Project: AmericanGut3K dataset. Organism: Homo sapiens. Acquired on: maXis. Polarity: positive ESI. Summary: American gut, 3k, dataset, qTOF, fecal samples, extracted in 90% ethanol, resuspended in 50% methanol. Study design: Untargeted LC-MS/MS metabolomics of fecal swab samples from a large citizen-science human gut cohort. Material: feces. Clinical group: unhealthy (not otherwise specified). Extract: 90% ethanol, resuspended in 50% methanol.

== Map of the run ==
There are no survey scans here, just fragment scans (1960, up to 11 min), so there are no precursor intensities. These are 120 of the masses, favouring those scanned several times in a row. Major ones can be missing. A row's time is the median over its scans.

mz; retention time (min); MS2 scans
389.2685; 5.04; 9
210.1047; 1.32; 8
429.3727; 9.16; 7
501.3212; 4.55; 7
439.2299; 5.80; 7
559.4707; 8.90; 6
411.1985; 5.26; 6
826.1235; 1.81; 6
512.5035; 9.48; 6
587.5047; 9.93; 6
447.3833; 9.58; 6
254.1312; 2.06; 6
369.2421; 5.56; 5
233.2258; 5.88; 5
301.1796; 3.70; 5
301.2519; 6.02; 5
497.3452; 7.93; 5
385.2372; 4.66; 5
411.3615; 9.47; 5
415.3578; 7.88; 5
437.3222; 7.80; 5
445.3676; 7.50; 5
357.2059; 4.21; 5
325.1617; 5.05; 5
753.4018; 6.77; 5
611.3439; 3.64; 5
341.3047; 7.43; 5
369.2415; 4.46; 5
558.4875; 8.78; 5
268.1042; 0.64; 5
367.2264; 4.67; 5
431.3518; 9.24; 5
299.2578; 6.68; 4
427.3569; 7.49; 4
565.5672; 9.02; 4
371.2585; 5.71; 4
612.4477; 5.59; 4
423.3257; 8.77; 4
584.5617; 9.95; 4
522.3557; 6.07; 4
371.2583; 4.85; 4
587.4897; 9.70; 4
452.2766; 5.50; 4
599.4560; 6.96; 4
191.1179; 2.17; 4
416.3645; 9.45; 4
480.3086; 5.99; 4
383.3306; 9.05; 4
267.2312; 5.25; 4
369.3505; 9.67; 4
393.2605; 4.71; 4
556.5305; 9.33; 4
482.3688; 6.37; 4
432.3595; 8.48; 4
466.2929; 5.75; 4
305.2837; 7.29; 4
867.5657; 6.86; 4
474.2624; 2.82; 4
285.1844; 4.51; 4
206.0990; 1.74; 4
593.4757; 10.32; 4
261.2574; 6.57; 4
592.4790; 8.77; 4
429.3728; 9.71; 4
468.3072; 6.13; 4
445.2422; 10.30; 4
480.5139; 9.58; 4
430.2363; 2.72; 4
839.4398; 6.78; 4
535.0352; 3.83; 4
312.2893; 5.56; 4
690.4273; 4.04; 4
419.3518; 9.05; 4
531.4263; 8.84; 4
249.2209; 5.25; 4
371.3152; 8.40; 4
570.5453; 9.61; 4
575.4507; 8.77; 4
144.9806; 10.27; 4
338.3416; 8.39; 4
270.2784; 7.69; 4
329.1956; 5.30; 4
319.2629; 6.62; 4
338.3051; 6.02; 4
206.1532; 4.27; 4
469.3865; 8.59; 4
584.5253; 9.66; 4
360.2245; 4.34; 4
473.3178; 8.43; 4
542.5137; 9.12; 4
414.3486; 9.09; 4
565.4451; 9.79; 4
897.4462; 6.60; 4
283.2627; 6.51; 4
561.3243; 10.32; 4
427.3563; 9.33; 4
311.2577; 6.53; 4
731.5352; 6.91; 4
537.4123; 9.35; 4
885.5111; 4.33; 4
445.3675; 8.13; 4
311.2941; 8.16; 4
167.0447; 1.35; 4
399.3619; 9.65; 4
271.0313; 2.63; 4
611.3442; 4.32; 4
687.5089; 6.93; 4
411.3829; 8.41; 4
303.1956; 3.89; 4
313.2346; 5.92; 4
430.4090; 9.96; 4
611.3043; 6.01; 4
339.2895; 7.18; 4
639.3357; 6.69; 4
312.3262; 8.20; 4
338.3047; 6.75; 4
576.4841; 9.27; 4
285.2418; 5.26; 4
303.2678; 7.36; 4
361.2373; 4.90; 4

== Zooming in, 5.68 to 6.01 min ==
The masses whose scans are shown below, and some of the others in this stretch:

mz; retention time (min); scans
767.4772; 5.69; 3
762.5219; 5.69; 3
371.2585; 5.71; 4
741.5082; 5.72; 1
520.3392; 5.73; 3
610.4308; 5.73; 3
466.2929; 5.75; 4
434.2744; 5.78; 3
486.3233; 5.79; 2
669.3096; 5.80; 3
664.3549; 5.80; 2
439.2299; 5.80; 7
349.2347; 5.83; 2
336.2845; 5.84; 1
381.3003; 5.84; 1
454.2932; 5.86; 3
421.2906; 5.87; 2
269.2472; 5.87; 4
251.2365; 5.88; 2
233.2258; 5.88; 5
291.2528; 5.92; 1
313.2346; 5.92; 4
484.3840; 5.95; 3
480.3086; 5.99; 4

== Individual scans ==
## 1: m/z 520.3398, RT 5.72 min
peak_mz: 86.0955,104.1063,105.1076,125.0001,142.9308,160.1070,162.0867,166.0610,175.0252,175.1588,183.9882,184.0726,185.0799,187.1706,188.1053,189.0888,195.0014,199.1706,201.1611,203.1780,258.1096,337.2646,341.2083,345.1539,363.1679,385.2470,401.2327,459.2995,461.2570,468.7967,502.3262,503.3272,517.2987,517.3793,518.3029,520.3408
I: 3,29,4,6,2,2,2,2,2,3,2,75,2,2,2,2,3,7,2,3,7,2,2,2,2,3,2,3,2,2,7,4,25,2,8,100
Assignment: Fragments are those of a lysophosphatidylcholine. Mass fits LPC 18:2, C26H50NO7P, as [M+H]+. Double-bond position and branching are not determined.
Annotated peaks:
  520.3408 C26H51NO7P+ (precursor)
  502.3262 C26H49NO6P+ (loss of H2O)
  385.2470 C21H38O4P+ (loss of C5H13NO3)
  258.1096 C8H21NO6P+
  184.0726 C5H15NO4P+
  125.0001 C2H6O4P+
  104.1063 C5H14NO+
  86.0955 C5H12N+

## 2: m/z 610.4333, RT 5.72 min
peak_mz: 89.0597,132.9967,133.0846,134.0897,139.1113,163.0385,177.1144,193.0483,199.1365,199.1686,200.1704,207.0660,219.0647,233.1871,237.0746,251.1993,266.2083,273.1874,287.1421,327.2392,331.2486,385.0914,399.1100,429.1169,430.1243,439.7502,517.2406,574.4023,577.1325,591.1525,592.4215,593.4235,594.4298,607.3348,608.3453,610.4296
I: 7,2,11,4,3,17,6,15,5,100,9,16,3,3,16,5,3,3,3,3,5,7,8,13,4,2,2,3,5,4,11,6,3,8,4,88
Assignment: Mass differences fit H2O to 592.4215. Fragments with one fitting formula: 89.0597 C4H9O2+. Candidate ion formulas, none certain: C34H60NO8+, score 0.49.

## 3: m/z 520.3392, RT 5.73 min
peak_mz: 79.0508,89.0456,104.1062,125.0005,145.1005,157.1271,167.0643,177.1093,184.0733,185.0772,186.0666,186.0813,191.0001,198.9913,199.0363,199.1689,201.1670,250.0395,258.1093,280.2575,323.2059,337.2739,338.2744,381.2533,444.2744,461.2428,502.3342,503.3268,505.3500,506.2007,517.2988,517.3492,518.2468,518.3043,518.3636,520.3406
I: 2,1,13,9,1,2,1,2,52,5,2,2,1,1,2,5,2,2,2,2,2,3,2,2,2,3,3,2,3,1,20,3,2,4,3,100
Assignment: [M+H]+ of LPC 18:2, C26H50NO7P (rule-based lipid annotation). Double-bond position and branching are not determined.
Annotated peaks:
  520.3406 C26H51NO7P+ (precursor)
  337.2739 C21H37O3+ (loss of C5H14NO4P)
  199.1689 C12H23O2+
  184.0733 C5H15NO4P+
  104.1062 C5H14NO+

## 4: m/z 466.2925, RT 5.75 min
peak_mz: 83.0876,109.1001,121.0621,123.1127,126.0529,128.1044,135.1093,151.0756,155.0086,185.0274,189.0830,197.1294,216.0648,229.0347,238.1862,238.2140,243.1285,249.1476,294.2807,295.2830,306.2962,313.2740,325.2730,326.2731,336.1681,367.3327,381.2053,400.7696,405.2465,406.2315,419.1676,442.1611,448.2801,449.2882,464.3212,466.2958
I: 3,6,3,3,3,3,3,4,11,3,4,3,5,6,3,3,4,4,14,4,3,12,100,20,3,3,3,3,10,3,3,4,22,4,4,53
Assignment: [M+H]+ of LPE 17:1, C22H44NO7P (rule-based lipid annotation). Double-bond position and branching are not determined.
Annotated peaks:
  466.2958 C22H45NO7P+ (precursor)
  448.2801 C22H43NO6P+ (loss of H2O)
  325.2730 C20H37O3+ (loss of C2H8NO4P)
  313.2740 C19H37O3+ (loss of C3H8NO4P)
  109.1001 C8H13+

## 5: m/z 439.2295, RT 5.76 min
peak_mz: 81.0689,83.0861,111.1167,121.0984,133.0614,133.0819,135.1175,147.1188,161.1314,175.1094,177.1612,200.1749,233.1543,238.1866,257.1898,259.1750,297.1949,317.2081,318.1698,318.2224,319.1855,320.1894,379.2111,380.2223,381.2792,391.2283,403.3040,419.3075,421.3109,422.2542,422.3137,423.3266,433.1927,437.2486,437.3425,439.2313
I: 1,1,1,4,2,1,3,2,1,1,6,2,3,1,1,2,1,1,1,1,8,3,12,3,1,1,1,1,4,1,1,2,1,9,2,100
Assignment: Ion formula probably C21H36NaO8+.

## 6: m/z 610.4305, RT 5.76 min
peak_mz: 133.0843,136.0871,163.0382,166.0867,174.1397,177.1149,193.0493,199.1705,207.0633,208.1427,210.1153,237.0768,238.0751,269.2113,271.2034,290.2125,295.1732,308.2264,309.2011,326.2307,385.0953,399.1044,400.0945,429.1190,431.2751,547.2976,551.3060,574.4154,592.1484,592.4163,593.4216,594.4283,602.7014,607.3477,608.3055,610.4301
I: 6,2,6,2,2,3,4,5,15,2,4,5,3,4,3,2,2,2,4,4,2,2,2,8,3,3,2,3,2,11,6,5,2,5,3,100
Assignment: Mass differences fit H2O to 592.4163. Fragments with one fitting formula: 166.0867 C9H12NO2+.

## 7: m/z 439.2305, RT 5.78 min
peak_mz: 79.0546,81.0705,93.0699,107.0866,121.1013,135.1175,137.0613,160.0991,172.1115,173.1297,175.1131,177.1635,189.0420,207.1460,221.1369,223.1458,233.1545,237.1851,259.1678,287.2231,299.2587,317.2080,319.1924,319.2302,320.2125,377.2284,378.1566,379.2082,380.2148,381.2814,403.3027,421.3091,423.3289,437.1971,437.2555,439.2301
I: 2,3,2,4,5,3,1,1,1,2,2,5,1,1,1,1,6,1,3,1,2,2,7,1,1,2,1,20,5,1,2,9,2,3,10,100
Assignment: Ion formula probably C21H36NaO8+. A better scan would help confirm this.

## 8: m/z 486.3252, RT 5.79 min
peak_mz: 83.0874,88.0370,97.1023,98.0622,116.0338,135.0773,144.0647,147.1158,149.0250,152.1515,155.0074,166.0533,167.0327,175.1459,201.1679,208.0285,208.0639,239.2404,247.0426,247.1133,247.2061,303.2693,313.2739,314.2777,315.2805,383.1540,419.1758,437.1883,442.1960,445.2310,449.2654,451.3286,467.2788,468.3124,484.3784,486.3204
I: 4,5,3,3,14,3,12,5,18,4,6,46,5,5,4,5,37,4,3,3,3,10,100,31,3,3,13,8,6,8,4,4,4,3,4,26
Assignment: Ion formula probably C26H48NO5S+. Confidence 0.63.
Annotated peaks:
  486.3204 C26H48NO5S+ (precursor)
  313.2739 C19H37O3+ (loss of C7H11NO2S)
  303.2693 C18H39OS+ (loss of C8H9NO4)
  208.0639 C7H14NO4S+
  167.0327 C8H7O4+
  166.0533 C5H12NO3S+
  147.1158 C11H15+
  144.0647 C6H10NO3+
  116.0338 C4H6NO3+

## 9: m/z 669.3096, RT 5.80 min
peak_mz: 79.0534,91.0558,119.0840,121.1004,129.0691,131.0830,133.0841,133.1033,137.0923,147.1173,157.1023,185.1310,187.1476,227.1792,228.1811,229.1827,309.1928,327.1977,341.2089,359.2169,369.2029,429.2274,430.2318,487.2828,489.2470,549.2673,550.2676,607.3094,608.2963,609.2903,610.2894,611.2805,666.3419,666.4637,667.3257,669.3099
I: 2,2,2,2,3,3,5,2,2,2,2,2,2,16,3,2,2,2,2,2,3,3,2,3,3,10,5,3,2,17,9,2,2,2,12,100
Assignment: Ion formula probably C31H50NaO14+. Confidence 0.71.
Annotated peaks:
  669.3099 C31H50NaO14+ (precursor)
  609.2903 C31H45O12+
  607.3094 C30H48NaO11+ (loss of CH2O3)
  489.2470 C25H38NaO8+ (loss of C6H12O6)
  430.2318 C23H35NaO6+•
  369.2029 C21H30NaO4+
  359.2169 C20H32NaO4+
  227.1792 C17H23+
  187.1476 C14H19+
  185.1310 C14H17+
  147.1173 C11H15+
  137.0923 C7H14NaO+
  129.0691 C10H9+
  121.1004 C9H13+
  79.0534 C6H7+

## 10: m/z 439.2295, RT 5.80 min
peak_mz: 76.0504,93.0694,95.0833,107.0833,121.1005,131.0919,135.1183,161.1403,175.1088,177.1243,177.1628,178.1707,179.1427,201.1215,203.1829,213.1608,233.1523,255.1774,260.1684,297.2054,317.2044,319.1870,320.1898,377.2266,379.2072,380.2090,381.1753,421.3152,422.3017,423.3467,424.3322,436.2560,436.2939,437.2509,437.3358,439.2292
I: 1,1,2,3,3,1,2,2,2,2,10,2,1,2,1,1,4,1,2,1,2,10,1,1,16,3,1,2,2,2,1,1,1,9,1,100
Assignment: Ion formula probably C21H36NaO8+. Confidence 0.81.
Annotated peaks:
  439.2292 C21H36NaO8+ (precursor)
  379.2072 C19H32NaO6+ (loss of C2H4O2)
  377.2266 C20H34NaO5+ (loss of CH2O3)
  319.1870 C17H28NaO4+ (loss of C4H8O4)
  297.2054 C17H29O4+ (loss of C4H7NaO4)
  233.1523 C15H21O2+
  179.1427 C12H19O+
  177.1628 C13H21+
  177.1243 C10H18NaO+
  175.1088 C10H16NaO+
  121.1005 C9H13+
  93.0694 C7H9+

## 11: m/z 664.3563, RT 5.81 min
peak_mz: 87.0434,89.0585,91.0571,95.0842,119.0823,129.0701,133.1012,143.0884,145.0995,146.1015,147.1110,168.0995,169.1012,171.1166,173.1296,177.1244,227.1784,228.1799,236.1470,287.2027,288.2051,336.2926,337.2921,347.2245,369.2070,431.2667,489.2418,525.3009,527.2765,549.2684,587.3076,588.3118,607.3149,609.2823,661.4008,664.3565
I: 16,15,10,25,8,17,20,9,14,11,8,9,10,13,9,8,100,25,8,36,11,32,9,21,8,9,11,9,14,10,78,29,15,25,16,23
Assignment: Ion formula probably C31H54NO14+. Another ion of the same compound would help confirm this. Confidence 0.67.
Annotated peaks:
  664.3565 C31H54NO14+ (precursor)
  607.3149 C28H49NO13+•
  587.3076 C29H47O12+ (loss of C2H7NO2)
  549.2684 C29H41O10+
  525.3009 C28H45O9+ (loss of C3H9NO5)
  347.2245 C24H29NO+•
  236.1470 C10H22NO5+
  227.1784 C17H23+
  171.1166 C13H15+
  169.1012 C13H13+
  133.1012 C10H13+
  129.0701 C10H9+
  95.0842 C7H11+
  89.0585 C4H9O2+
  87.0434 C4H7O2+

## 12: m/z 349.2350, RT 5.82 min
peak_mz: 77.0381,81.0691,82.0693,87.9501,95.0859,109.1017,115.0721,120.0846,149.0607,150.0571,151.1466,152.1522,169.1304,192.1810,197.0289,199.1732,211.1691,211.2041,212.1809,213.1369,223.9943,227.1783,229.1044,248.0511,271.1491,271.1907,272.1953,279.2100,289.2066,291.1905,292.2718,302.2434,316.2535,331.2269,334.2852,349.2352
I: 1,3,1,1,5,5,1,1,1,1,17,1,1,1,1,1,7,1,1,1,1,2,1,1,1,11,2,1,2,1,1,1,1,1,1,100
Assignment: Ion formula probably C19H34NaO4+. Another ion of the same compound would help confirm this. Confidence 0.60.
Annotated peaks:
  349.2352 C19H34NaO4+ (precursor)
  291.1905 C16H28NaO3+ (loss of C3H6O)
  271.1907 C15H27O4+ (loss of C4H7Na)
  227.1783 C17H23+
  211.2041 C14H27O+ (loss of C5H7NaO3)
  211.1691 C13H23O2+ (loss of C6H11NaO2)
  151.1466 C11H19+ (loss of C8H15NaO4)
  109.1017 C8H13+
  95.0859 C7H11+
  81.0691 C6H9+
  77.0381 C6H5+

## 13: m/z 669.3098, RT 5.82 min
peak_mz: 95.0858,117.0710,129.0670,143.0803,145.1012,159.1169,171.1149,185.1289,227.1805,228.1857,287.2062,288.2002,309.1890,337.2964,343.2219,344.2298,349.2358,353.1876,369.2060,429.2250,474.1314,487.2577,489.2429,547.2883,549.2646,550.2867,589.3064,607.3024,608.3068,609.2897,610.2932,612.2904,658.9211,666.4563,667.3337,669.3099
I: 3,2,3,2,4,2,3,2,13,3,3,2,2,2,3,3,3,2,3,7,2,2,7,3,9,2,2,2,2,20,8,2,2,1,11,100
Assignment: Ion formula probably C31H50NaO14+. Confidence 0.71.
Annotated peaks:
  669.3099 C31H50NaO14+ (precursor)
  489.2429 C25H38NaO8+ (loss of C6H12O6)
  429.2250 C23H34NaO6+
  344.2298 C20H33NaO3+•
  343.2219 C20H32NaO3+
  309.1890 C14H29O7+
  159.1169 C12H15+
  145.1012 C11H13+
  95.0858 C7H11+

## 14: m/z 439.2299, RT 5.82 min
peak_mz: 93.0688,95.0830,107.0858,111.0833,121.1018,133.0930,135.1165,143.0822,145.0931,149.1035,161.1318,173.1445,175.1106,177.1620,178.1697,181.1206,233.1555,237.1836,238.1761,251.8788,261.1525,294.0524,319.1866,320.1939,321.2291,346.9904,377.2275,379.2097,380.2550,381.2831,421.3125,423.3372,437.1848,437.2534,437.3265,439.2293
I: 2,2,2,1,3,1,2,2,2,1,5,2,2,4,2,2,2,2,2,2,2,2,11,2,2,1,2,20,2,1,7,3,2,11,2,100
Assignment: Ion formula probably C21H36NaO8+. Confidence 0.80.
Annotated peaks:
  439.2293 C21H36NaO8+ (precursor)
  377.2275 C20H34NaO5+ (loss of CH2O3)
  319.1866 C17H28NaO4+ (loss of C4H8O4)
  237.1836 C15H25O2+
  181.1206 C11H17O2+
  177.1620 C13H21+
  175.1106 C12H15O+
  161.1318 C12H17+
  135.1165 C10H15+
  107.0858 C8H11+
  93.0688 C7H9+

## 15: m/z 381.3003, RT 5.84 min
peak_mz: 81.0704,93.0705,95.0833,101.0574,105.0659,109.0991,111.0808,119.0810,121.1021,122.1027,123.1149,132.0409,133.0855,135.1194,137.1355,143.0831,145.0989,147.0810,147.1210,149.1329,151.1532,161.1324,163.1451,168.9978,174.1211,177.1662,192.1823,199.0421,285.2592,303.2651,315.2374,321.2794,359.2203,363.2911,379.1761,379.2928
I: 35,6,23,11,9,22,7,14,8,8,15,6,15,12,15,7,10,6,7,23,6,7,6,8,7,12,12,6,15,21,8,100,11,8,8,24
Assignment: The ion is C23H41O4+. Confidence 0.96.
Annotated peaks:
  321.2794 C21H37O2+ (loss of C2H4O2)
  303.2651 C21H35O+ (loss of C2H6O3)
  161.1324 C12H17+
  149.1329 C11H17+
  111.0808 C7H11O+
  93.0705 C7H9+
  81.0704 C6H9+
Chance of each structure for C23H40O4 [M+H]+:
  Persin, CCCCCC=CCC=CCCCCCCCC(=O)CC(O)COC(C)=O (29%)
  COC(=O)CC(C)CCC1C(C)(OC(C)=O)CCC2C(C)(C)CCCC21C (7%)
  [(5E,12Z)-2-hydroxy-4-oxohenicosa-5,12-dienyl] acetate, CCCCCCCCC=CCCCCCC=CC(=O)CC(O)COC(C)=O (7%)
  none of these (57%)

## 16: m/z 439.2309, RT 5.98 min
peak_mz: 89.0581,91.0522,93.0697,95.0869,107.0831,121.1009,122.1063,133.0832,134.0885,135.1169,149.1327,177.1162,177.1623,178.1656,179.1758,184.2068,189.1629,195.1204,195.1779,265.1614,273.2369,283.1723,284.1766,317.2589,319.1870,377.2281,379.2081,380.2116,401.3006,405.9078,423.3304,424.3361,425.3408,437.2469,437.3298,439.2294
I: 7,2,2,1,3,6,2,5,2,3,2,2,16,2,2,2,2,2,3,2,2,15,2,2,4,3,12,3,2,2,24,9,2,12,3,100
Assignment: Ion C21H36NaO8+, likely [M+Na]+ of C21H36O8; structure open.

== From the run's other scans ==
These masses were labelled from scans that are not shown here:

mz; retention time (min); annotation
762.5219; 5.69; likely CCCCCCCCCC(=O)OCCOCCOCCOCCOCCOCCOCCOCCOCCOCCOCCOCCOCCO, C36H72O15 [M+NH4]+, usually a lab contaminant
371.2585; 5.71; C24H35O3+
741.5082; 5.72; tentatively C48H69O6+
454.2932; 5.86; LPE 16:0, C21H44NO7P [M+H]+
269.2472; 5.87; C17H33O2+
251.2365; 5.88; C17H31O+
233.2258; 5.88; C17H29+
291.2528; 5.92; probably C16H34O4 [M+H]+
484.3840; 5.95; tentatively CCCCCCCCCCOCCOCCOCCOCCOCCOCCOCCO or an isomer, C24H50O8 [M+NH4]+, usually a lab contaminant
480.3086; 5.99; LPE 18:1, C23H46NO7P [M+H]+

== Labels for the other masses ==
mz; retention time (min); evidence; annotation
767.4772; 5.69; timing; probably [M+Na]+ of the molecule that gives 762.5219 (C36H72O15), usually a lab contaminant
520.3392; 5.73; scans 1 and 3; LPC 18:2, C26H50NO7P [M+H]+
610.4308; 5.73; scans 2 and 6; no label
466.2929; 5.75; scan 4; LPE 17:1, C22H44NO7P [M+H]+
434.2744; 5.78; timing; probably [M+NH4]+ of the molecule that gives 439.2299 (C21H36O8)
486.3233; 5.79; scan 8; tentatively C26H48NO5S+
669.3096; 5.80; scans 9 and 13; tentatively C31H50NaO14+
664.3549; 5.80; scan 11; tentatively C31H54NO14+
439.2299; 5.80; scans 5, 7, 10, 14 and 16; probably C21H36O8 [M+Na]+
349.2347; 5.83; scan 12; tentatively C19H34NaO4+
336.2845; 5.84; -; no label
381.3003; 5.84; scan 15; C23H41O4+
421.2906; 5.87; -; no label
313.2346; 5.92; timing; probably [M+Na]+ of the molecule that gives 291.2528 (C16H34O4)

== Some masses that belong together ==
- At 5.69 min, 2 masses probably come from one molecule, likely CCCCCCCCCC(=O)OCCOCCOCCOCCOCCOCCOCCOCCOCCOCCOCCOCCOCCO (C36H72O15), usually a lab contaminant: 762.5219 [M+NH4]+ and 767.4772 [M+Na]+.
- At 5.80 min, 2 masses probably come from one molecule, C21H36O8: 439.2299 [M+Na]+ and 434.2744 [M+NH4]+.
- At 5.92 min, 2 masses probably come from one molecule, C16H34O4: 291.2528 [M+H]+ and 313.2346 [M+Na]+.